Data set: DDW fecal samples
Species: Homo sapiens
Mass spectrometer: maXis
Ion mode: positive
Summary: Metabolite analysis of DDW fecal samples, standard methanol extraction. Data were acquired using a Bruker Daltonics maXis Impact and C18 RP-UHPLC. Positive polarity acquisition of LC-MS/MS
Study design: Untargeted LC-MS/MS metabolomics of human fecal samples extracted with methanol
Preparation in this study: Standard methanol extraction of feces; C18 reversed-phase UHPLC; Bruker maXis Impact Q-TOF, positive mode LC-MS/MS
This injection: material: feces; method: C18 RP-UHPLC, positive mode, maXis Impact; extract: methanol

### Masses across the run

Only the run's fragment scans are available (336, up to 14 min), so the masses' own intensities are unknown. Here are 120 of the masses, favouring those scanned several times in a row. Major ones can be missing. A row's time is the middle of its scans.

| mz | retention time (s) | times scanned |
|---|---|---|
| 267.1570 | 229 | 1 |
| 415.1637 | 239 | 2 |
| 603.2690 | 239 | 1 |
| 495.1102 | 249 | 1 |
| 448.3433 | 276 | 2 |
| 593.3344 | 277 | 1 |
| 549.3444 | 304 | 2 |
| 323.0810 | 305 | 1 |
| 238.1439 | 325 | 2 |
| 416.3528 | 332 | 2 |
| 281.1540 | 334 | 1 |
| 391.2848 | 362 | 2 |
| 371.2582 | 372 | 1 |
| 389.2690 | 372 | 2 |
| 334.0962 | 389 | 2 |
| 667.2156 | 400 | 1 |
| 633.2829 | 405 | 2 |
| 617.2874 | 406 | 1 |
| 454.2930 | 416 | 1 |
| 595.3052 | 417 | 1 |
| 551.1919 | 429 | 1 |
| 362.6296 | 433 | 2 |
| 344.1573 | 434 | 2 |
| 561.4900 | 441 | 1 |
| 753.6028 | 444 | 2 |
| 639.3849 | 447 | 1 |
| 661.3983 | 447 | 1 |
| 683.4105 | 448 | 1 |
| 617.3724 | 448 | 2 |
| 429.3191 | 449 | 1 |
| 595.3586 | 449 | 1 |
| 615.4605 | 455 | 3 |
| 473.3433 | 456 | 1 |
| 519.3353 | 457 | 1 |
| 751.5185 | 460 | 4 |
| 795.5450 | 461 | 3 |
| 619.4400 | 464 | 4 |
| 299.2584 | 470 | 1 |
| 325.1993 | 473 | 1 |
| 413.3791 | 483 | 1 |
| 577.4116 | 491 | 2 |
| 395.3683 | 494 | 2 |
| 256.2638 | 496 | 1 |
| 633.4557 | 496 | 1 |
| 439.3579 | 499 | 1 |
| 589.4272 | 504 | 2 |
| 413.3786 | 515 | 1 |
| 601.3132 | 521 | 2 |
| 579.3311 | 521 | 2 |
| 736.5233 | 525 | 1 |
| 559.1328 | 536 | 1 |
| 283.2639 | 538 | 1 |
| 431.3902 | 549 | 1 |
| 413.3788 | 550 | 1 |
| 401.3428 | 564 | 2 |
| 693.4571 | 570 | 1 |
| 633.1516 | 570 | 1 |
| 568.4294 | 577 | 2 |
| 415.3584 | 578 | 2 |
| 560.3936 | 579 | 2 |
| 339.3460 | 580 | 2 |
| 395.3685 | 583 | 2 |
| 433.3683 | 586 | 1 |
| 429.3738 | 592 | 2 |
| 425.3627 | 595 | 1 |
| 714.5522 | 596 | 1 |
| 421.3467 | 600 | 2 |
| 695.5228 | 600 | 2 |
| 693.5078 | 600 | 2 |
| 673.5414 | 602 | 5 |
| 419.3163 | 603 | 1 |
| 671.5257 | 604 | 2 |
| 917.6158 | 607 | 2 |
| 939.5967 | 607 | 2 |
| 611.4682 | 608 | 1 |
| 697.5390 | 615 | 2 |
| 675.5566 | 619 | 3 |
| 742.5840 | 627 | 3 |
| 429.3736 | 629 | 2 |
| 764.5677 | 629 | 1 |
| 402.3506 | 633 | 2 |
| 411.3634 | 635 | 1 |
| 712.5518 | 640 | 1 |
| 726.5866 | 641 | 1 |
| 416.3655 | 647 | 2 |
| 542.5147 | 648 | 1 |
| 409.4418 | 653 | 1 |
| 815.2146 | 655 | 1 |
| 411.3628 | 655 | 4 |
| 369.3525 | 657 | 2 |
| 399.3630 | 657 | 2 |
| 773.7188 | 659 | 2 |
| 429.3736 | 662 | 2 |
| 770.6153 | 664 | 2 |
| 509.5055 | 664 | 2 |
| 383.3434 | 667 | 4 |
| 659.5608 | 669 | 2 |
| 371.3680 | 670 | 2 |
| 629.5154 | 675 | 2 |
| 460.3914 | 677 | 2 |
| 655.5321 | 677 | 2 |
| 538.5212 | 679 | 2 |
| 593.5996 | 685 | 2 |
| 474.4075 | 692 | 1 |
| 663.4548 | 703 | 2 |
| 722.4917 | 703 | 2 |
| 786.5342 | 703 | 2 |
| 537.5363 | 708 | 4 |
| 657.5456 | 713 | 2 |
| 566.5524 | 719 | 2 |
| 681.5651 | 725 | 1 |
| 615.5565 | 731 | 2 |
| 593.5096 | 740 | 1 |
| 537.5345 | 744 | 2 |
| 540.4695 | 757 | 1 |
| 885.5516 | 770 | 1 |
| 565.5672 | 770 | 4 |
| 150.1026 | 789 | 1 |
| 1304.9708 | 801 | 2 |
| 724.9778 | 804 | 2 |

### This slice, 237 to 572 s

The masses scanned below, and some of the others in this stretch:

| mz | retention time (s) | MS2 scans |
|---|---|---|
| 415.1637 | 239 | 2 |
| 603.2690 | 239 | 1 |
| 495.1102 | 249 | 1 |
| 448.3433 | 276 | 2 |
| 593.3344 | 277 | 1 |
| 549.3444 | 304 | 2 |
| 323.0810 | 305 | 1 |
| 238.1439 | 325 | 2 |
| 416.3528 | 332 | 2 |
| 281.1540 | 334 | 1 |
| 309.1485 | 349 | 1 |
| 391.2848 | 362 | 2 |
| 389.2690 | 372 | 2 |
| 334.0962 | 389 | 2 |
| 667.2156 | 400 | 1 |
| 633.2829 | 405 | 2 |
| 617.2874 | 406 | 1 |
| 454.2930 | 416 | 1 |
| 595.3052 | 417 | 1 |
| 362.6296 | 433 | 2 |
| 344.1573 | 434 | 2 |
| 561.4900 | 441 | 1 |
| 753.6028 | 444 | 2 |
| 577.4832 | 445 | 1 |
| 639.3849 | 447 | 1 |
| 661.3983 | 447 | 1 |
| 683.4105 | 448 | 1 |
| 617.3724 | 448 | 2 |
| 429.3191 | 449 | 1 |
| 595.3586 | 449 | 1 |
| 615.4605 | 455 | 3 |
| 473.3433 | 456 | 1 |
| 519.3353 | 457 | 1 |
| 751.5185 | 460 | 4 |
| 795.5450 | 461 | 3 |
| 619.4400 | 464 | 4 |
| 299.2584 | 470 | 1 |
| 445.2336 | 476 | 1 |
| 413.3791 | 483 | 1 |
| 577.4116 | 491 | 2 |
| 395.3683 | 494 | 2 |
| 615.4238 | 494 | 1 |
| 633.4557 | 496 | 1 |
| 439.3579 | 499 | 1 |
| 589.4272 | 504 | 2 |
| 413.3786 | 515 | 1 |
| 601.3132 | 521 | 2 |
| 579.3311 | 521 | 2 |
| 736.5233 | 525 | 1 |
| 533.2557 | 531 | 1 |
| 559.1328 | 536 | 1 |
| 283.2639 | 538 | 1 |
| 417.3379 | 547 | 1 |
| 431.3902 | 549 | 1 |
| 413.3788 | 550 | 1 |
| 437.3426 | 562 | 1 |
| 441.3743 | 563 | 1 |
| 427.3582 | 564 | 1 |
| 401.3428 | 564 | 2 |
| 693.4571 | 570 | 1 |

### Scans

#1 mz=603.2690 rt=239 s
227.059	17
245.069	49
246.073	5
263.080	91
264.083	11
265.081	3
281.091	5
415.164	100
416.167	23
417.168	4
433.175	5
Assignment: Formula candidates: C32H40N2NaO8+, score 0.14.

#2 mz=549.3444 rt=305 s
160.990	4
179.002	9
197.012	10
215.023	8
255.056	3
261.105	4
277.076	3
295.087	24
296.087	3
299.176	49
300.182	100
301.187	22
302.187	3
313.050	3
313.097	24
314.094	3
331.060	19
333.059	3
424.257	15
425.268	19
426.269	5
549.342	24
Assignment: C32H45N4O4+; most likely C32H44N4O4 as [M+H]+. No structure assigned. Class: Tetrapyrroles and derivatives. A better scan would help confirm this.
Assigned peaks: 295.087: C20H11N2O+; 299.176: C18H23N2O2+; 300.182: C18H24N2O2+•; 425.268: C27H37O4+; 549.342: precursor

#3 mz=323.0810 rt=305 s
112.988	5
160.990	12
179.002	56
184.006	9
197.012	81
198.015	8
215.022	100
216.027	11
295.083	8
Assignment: Reads as metal adduct ion.

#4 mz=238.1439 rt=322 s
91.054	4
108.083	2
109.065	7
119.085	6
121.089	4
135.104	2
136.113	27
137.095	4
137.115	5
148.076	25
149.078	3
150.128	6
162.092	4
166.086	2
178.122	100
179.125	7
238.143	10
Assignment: C13H20NO3+; most likely C13H19NO3 as [M+H]+. No structure assigned.
Assigned peaks: 91.054: C7H7+; 109.065: C7H9O+; 119.085: C9H11+; 136.113: C9H14N+; 148.076: C9H10NO+ loss of C4H10O2; 150.128: C10H16N+ loss of C3H4O3; 178.122: C11H16NO+ loss of C2H4O2; 238.143: precursor

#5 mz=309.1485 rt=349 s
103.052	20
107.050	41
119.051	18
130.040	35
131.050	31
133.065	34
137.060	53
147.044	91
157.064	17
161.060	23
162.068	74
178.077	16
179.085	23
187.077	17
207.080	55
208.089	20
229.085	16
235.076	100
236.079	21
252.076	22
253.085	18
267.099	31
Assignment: Tentative composition C20H21O3+.
Assigned peaks: 107.050: C7H7O+; 131.050: C9H7O+; 133.065: C9H9O+; 137.060: C8H9O2+; 147.044: C9H7O2+; 157.064: C11H9O+; 161.060: C10H9O2+; 162.068: C10H10O2+•; 178.077: C14H10+•; 179.085: C14H11+; 207.080: C15H11O+; 208.089: C15H12O+•; 229.085: C14H13O3+ loss of C6H8; 235.076: C16H11O2+ loss of C4H10O; 253.085: C16H13O3+ loss of C4H8

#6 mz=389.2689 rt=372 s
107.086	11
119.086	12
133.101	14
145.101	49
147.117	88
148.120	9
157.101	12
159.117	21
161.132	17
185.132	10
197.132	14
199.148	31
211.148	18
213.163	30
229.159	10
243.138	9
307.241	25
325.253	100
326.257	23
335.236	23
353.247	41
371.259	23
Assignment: [M+H]+ of C24H36O4; best candidate, uncertain: 3,12-Diketocholanic acid, CC(CCC(=O)O)C1CCC2C3CCC4CC(=O)CCC4(C)C3CC(=O)C12C. Class: Steroids and steroid derivatives.
Assigned peaks: 107.086: C8H11+; 119.086: C9H11+; 133.101: C10H13+; 145.101: C11H13+; 147.117: C11H15+; 157.101: C12H13+; 159.117: C12H15+; 161.132: C12H17+; 185.132: C14H17+; 197.132: C15H17+; 199.148: C15H19+; 211.148: C16H19+; 213.163: C16H21+; 229.159: C16H21O+; 243.138: C16H19O2+; 307.241: C23H31+; 325.253: C23H33O+ loss of CH2O2 + H2O; 335.236: C24H31O+ loss of 3 H2O; 353.247: C24H33O2+ loss of 2 H2O; 371.259: C24H35O3+ loss of H2O
Chance of each structure for C24H36O4 [M+H]+: 3,12-Diketocholanic acid, CC(CCC(=O)O)C1CCC2C3CCC4CC(=O)CCC4(C)C3CC(=O)C12C, p=0.69; 7,12-Dioxo-5beta-cholan-24-oic acid, CC(CCC(=O)O)C1CCC2C3C(=O)CC4CCCCC4(C)C3CC(=O)C12C, p=0.03; none of these, p=0.28

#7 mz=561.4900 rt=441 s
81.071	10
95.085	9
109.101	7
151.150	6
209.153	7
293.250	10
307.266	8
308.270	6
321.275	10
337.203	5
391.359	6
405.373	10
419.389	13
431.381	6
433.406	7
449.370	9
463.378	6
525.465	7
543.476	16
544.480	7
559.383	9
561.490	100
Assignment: Tentative composition C36H65O4+.
Assigned peaks: 81.071: C6H9+; 95.085: C7H11+; 109.101: C8H13+; 209.153: C13H21O2+; 391.359: C26H47O2+; 405.373: C27H49O2+; 419.389: C28H51O2+; 433.406: C29H53O2+; 463.378: C29H51O4+ loss of C7H14; 525.465: C36H61O2+ loss of 2 H2O; 543.476: C36H63O3+ loss of H2O; 561.490: precursor

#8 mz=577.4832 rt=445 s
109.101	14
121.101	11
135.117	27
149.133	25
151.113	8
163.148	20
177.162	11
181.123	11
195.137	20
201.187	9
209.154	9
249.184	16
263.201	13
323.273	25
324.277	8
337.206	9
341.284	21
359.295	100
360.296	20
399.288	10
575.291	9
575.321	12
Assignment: Tentative composition C36H65O5+. The call may need more than this one scan.
Assigned peaks: 109.101: C8H13+; 121.101: C9H13+; 135.117: C10H15+; 149.133: C11H17+; 151.113: C10H15O+; 163.148: C12H19+; 181.123: C11H17O2+; 195.137: C12H19O2+; 209.154: C13H21O2+; 249.184: C16H25O2+; 263.201: C17H27O2+; 359.295: C24H39O2+

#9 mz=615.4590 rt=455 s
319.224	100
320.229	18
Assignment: Tentative composition C36H64NaO6+. A better scan would help confirm this.
Assigned peaks: 319.224: C18H32NaO3+

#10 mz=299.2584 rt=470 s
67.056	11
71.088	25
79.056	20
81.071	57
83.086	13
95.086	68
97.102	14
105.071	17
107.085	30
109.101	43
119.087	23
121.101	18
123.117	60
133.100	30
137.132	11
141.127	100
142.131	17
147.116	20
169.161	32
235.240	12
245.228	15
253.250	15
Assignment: [M+H]+ of C18H34O3; best candidate, uncertain: 10-Oxooctadecanoic acid, CCCCCCCCC(=O)CCCCCCCCC(=O)O. Class: Fatty Acyls.
Assigned peaks: 81.071: C6H9+; 83.086: C6H11+; 95.086: C7H11+; 97.102: C7H13+; 105.071: C8H9+; 107.085: C8H11+; 109.101: C8H13+; 121.101: C9H13+; 123.117: C9H15+; 133.100: C10H13+; 137.132: C10H17+; 141.127: C9H17O+; 147.116: C11H15+
Chance of each structure for C18H34O3 [M+H]+: 10-Oxooctadecanoic acid, CCCCCCCCC(=O)CCCCCCCCC(=O)O, p=0.65; none of these, p=0.35

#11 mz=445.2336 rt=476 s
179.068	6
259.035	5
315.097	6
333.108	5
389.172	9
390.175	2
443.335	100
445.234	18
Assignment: Tentative composition C20H39NaO7P+. Some main peaks are unassigned, so the spectrum may be mixed.

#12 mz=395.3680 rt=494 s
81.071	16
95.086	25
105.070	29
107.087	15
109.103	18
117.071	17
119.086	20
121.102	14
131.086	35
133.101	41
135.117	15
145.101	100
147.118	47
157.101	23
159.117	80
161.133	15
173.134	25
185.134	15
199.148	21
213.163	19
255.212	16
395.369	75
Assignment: Tentative composition C29H47+. Class: Steroids and steroid derivatives.
Assigned peaks: 95.086: C7H11+; 105.070: C8H9+; 117.071: C9H9+; 119.086: C9H11+; 121.102: C9H13+; 131.086: C10H11+; 133.101: C10H13+; 135.117: C10H15+; 145.101: C11H13+; 147.118: C11H15+; 157.101: C12H13+; 159.117: C12H15+; 161.133: C12H17+; 199.148: C15H19+; 213.163: C16H21+; 255.212: C19H27+; 395.369: precursor
Chance of each structure: Ikshusterol, CCC(CCC(C)C1CCC2C3C(O)C=C4CC(O)CCC4(C)C3CCC12C)C(C)C as [M+H-2H2O]+, p=0.19; Stigmast-4-ene-3,6-diol, CCC(CCC(C)C1CCC2C3CC(O)C4=CC(O)CCC4(C)C3CCC12C)C(C)C as [M+H-2H2O]+, p=0.04; CCC(CCC(C)C1CCC2C3C=CC4=CC=CCC4(C)C3CCC12C)C(C)C as [M+H]+, p=0.04; none of these, p=0.73

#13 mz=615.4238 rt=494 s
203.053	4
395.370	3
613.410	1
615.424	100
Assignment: Tentative composition C35H60NaO7+.

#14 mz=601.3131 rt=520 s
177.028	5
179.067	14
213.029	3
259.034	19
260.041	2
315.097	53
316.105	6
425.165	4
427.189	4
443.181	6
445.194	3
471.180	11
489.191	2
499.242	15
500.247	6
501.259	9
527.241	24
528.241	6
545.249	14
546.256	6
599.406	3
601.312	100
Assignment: C28H51NaO10P+; most likely C28H51O10P as [M+Na]+. No structure assigned.
Assigned peaks: 177.028: C4H11NaO4P+; 179.067: C8H12NaO3+; 213.029: C7H11NaO4P+; 259.034: C8H13NaO6P+; 443.181: C19H33NaO8P+; 445.194: C19H35NaO8P+; 499.242: C23H41NaO8P+; 545.249: C24H43NaO10P+ loss of C4H8; 601.312: precursor

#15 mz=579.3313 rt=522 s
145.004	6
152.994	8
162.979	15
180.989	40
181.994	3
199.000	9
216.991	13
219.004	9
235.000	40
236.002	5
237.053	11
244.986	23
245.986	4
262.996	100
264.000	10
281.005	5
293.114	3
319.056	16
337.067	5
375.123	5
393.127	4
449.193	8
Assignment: Appears at about the same time as scan 14, and the two masses fit one molecule, C28H51O10P, as [M+Na]+ there and [M+H]+ here. The ion is then C28H52O10P+.
Assigned peaks: 152.994: C3H6O5P+; 162.979: C4H4O5P+; 180.989: C4H6O6P+; 199.000: C4H8O7P+; 216.991: C7H6O6P+; 219.004: C7H8O6P+; 235.000: C7H8O7P+; 237.053: C8H14O6P+; 244.986: C8H6O7P+; 281.005: C8H10O9P+; 337.067: C12H18O9P+; 449.193: C20H34O9P+

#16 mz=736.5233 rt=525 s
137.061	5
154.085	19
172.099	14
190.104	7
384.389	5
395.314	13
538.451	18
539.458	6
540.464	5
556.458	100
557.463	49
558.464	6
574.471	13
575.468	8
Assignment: C38H74NO12+; most likely C38H73NO12 as [M+H]+. No structure assigned.
Assigned peaks: 154.085: C8H12NO2+; 395.314: C24H43O4+; 540.464: C32H62NO5+; 556.458: C32H62NO6+; 574.471: C32H64NO7+; 575.468: C36H63O5+
Chance of each structure for C38H73NO12 [M+H]+: CCCCCCCCCCCCCCCCCCCCCCC(O)C(=O)NC(COC1OC(CO)C(O)C(O)C1O)C(O)C(O)CCCC(=O)O (in silico), p=0.13; none of these, p=0.87

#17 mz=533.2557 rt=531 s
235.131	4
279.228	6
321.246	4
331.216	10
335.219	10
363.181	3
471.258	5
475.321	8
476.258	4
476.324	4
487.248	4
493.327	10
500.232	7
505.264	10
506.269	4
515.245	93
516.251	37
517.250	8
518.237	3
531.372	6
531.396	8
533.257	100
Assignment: Tentative composition C33H33N4O3+.
Assigned peaks: 331.216: C23H27N2+; 487.248: C32H31N4O+ loss of CH2O2; 515.245: C33H31N4O2+ loss of H2O; 533.257: precursor

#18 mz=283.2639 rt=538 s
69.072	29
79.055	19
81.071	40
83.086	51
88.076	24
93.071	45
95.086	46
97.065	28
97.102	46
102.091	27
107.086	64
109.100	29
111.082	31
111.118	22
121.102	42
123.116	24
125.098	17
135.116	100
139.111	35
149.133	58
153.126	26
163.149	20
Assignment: C18H35O2+; most likely C18H34O2 as [M+H]+. No structure assigned.
Assigned peaks: 79.055: C6H7+; 83.086: C6H11+; 93.071: C7H9+; 95.086: C7H11+; 97.065: C6H9O+; 97.102: C7H13+; 107.086: C8H11+; 109.100: C8H13+; 121.102: C9H13+; 123.116: C9H15+; 135.116: C10H15+; 139.111: C9H15O+; 149.133: C11H17+

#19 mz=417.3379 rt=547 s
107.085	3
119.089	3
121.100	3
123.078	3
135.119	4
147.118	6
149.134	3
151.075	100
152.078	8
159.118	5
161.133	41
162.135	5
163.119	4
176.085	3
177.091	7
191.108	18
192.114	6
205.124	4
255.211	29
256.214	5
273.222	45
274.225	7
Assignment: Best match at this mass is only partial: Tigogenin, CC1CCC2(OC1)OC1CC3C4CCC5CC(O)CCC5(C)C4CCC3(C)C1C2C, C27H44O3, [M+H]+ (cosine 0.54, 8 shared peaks). Formula candidates: C27H45O3+, score 0.84. If C27H45O3+: assigned ions: 273.222 C19H29O+, 255.211 C19H27+, 177.091 C11H13O2+, 161.133 C12H17+, 151.075 C9H11O2+, 147.118 C11H15+.

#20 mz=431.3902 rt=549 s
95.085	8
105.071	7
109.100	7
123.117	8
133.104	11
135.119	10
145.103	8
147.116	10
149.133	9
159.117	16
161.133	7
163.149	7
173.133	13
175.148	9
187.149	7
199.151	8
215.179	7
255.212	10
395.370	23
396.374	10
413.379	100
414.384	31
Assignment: C29H51O2+; most likely C29H50O2 as [M+H]+. No structure assigned. Class: Steroids and steroid derivatives.
Assigned peaks: 95.085: C7H11+; 123.117: C9H15+; 147.116: C11H15+; 149.133: C11H17+; 159.117: C12H15+; 161.133: C12H17+; 173.133: C13H17+; 175.148: C13H19+; 187.149: C14H19+; 215.179: C16H23+; 413.379: C29H49O+ loss of H2O
Chance of each structure for C29H50O2 [M+H]+: CCC(CCC(C)C1CCC2C3CC4OC45CC(O)CCC5(C)C3CCC12C)C(C)C, p=0.09; CCC(CCC(C)C1CCC2C3CC=C4CC(O)CCC4(CO)C3CCC12C)C(C)C, p=0.04; none of these, p=0.87

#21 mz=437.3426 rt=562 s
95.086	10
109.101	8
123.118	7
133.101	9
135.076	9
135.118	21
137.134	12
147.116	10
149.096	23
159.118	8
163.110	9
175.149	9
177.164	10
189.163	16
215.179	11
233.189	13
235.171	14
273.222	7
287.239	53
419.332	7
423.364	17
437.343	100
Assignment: The ion is C30H45O2+. Class: Prenol lipids. A better scan would help confirm this.
Assigned peaks: 95.086: C7H11+; 109.101: C8H13+; 133.101: C10H13+; 135.118: C10H15+; 147.116: C11H15+; 149.096: C10H13O+; 159.118: C12H15+; 175.149: C13H19+; 177.164: C13H21+; 189.163: C14H21+; 215.179: C16H23+; 233.189: C16H25O+; 273.222: C19H29O+; 419.332: C30H43O+ loss of H2O; 437.343: precursor
Chance of each structure for C30H44O2 [M+H]+: CC1CCC2(C)CCC3(C)C(=CC(=O)C4C5(C)C=CC(=O)C(C)(C)C5CCC43C)C2C1C (in silico), p=0.09; CC1(C)CCC2(C)CCC3(C)C(=CC(=O)C4C5(C)C=CC(=O)C(C)(C)C5CCC43C)C2C1 (in silico), p=0.07; none of these, p=0.84

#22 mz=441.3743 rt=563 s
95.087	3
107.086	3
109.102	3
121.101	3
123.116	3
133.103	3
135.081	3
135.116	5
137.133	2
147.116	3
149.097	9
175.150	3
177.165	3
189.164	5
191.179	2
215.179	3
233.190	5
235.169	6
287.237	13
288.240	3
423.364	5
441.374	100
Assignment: Likely 11-oxo-alpha-amyrin, CC1CCC2(C)CCC3(C)C(=CC(=O)C4C5(C)CCC(O)C(C)(C)C5CCC43C)C2C1C (C30H48O2, [M+H]+). Class: Prenol lipids.
Assigned peaks: 107.086: C8H11+; 109.102: C8H13+; 121.101: C9H13+; 123.116: C9H15+; 135.081: C9H11O+; 135.116: C10H15+; 137.133: C10H17+; 147.116: C11H15+; 149.097: C10H13O+; 189.164: C14H21+; 191.179: C14H23+; 215.179: C16H23+; 233.190: C16H25O+; 235.169: C15H23O2+; 287.237: C20H31O+; 423.364: C30H47O+ loss of H2O; 441.374: precursor
Chance of each structure for C30H48O2 [M+H]+: 11-oxo-alpha-amyrin, CC1CCC2(C)CCC3(C)C(=CC(=O)C4C5(C)CCC(O)C(C)(C)C5CCC43C)C2C1C, p=0.72; 11-oxo-beta-amyrin, CC1(C)CCC2(C)CCC3(C)C(=CC(=O)C4C5(C)CCC(O)C(C)(C)C5CCC43C)C2C1, p=0.16; none of these, p=0.12

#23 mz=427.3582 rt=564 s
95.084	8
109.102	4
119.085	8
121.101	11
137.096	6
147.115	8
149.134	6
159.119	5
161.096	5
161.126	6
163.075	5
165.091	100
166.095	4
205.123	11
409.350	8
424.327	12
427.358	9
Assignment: C29H47O2+; most likely C29H46O2 as [M+H]+. No structure assigned. Class: Prenol lipids.
Assigned peaks: 109.102: C8H13+; 119.085: C9H11+; 121.101: C9H13+; 137.096: C9H13O+; 161.096: C11H13O+; 163.075: C10H11O2+; 165.091: C10H13O2+; 205.123: C13H17O2+; 427.358: precursor

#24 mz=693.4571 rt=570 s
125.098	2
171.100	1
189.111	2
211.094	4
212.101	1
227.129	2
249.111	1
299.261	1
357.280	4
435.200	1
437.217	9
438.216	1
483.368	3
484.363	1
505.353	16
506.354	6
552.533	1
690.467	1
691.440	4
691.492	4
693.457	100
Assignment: Tentative composition C37H66NaO10+.
Assigned peaks: 189.111: C9H17O4+; 211.094: C9H16NaO4+; 227.129: C12H19O4+; 249.111: C14H17O4+; 357.280: C24H37O2+; 435.200: C21H32NaO8+; 437.217: C21H34NaO8+; 693.457: precursor

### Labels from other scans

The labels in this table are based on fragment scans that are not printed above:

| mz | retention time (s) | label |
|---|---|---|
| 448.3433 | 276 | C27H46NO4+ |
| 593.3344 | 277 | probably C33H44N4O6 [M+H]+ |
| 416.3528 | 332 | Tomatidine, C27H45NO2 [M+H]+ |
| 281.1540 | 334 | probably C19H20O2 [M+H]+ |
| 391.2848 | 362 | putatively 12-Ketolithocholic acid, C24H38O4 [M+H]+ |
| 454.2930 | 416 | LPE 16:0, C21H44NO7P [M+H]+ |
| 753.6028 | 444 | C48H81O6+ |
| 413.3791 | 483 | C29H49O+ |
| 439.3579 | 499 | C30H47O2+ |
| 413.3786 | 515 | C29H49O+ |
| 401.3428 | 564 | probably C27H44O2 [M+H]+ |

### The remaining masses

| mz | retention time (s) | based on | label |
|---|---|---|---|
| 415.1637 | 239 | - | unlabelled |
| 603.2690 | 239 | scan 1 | unlabelled |
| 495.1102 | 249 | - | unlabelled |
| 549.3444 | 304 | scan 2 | probably C32H44N4O4 [M+H]+ |
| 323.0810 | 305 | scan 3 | probably a metal adduct ion |
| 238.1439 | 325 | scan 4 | probably C13H19NO3 [M+H]+ |
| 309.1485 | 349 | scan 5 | tentatively C20H21O3+ |
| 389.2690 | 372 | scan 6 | tentatively 3,12-Diketocholanic acid, C24H36O4 [M+H]+ |
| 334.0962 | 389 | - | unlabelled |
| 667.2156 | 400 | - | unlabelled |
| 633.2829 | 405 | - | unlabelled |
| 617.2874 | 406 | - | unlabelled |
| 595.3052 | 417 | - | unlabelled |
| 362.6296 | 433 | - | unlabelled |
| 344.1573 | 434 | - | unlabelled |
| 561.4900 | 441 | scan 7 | tentatively C36H65O4+ |
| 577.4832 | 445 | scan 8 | tentatively C36H65O5+ |
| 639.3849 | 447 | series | probably an ethoxylated polymer, in a series 44.026 Da apart in neutral mass |
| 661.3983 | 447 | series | probably an ethoxylated polymer, in a series 44.026 Da apart in neutral mass |
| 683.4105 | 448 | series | probably an ethoxylated polymer, in a series 44.026 Da apart in neutral mass |
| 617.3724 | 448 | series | probably an ethoxylated polymer, in a series 44.026 Da apart in neutral mass |
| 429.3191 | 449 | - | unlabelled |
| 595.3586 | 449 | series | probably an ethoxylated polymer, in a series 44.026 Da apart in neutral mass |
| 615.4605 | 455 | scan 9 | tentatively C36H64NaO6+ |
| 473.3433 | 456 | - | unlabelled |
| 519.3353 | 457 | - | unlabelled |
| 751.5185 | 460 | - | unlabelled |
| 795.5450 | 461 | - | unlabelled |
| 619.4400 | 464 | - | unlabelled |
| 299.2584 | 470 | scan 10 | tentatively 10-Oxooctadecanoic acid, C18H34O3 [M+H]+ |
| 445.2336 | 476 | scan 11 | tentatively C20H39NaO7P+ (the spectrum may be mixed) |
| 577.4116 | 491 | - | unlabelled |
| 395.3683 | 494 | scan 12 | tentatively C29H47+ |
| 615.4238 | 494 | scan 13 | tentatively C35H60NaO7+ |
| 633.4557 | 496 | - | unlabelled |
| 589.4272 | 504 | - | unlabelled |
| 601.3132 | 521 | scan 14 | probably C28H51O10P [M+Na]+ |
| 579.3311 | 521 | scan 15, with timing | probably [M+H]+ of the molecule that gives 601.3132 (C28H51O10P) |
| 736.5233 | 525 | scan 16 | probably C38H73NO12 [M+H]+ |
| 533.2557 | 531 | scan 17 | tentatively C33H33N4O3+ |
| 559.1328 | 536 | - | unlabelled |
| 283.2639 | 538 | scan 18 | probably C18H34O2 [M+H]+ |
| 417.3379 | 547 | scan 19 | unlabelled |
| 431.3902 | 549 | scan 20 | probably C29H50O2 [M+H]+ |
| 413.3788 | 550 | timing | probably [M+H-H2O]+ of the molecule that gives 431.3902 (C29H50O2) |
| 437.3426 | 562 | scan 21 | probably C30H45O2+ |
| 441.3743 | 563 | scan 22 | likely 11-oxo-alpha-amyrin, C30H48O2 [M+H]+ |
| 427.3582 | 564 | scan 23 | probably C29H46O2 [M+H]+ |
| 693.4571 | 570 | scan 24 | tentatively C37H66NaO10+ |

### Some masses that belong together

- At 521 s, 2 masses probably come from one molecule, C28H51O10P: 601.3132 [M+Na]+ and 579.3311 [M+H]+.
- At 549 s, 2 masses probably come from one molecule, C29H50O2: 431.3902 [M+H]+ and 413.3788 [M+H-H2O]+.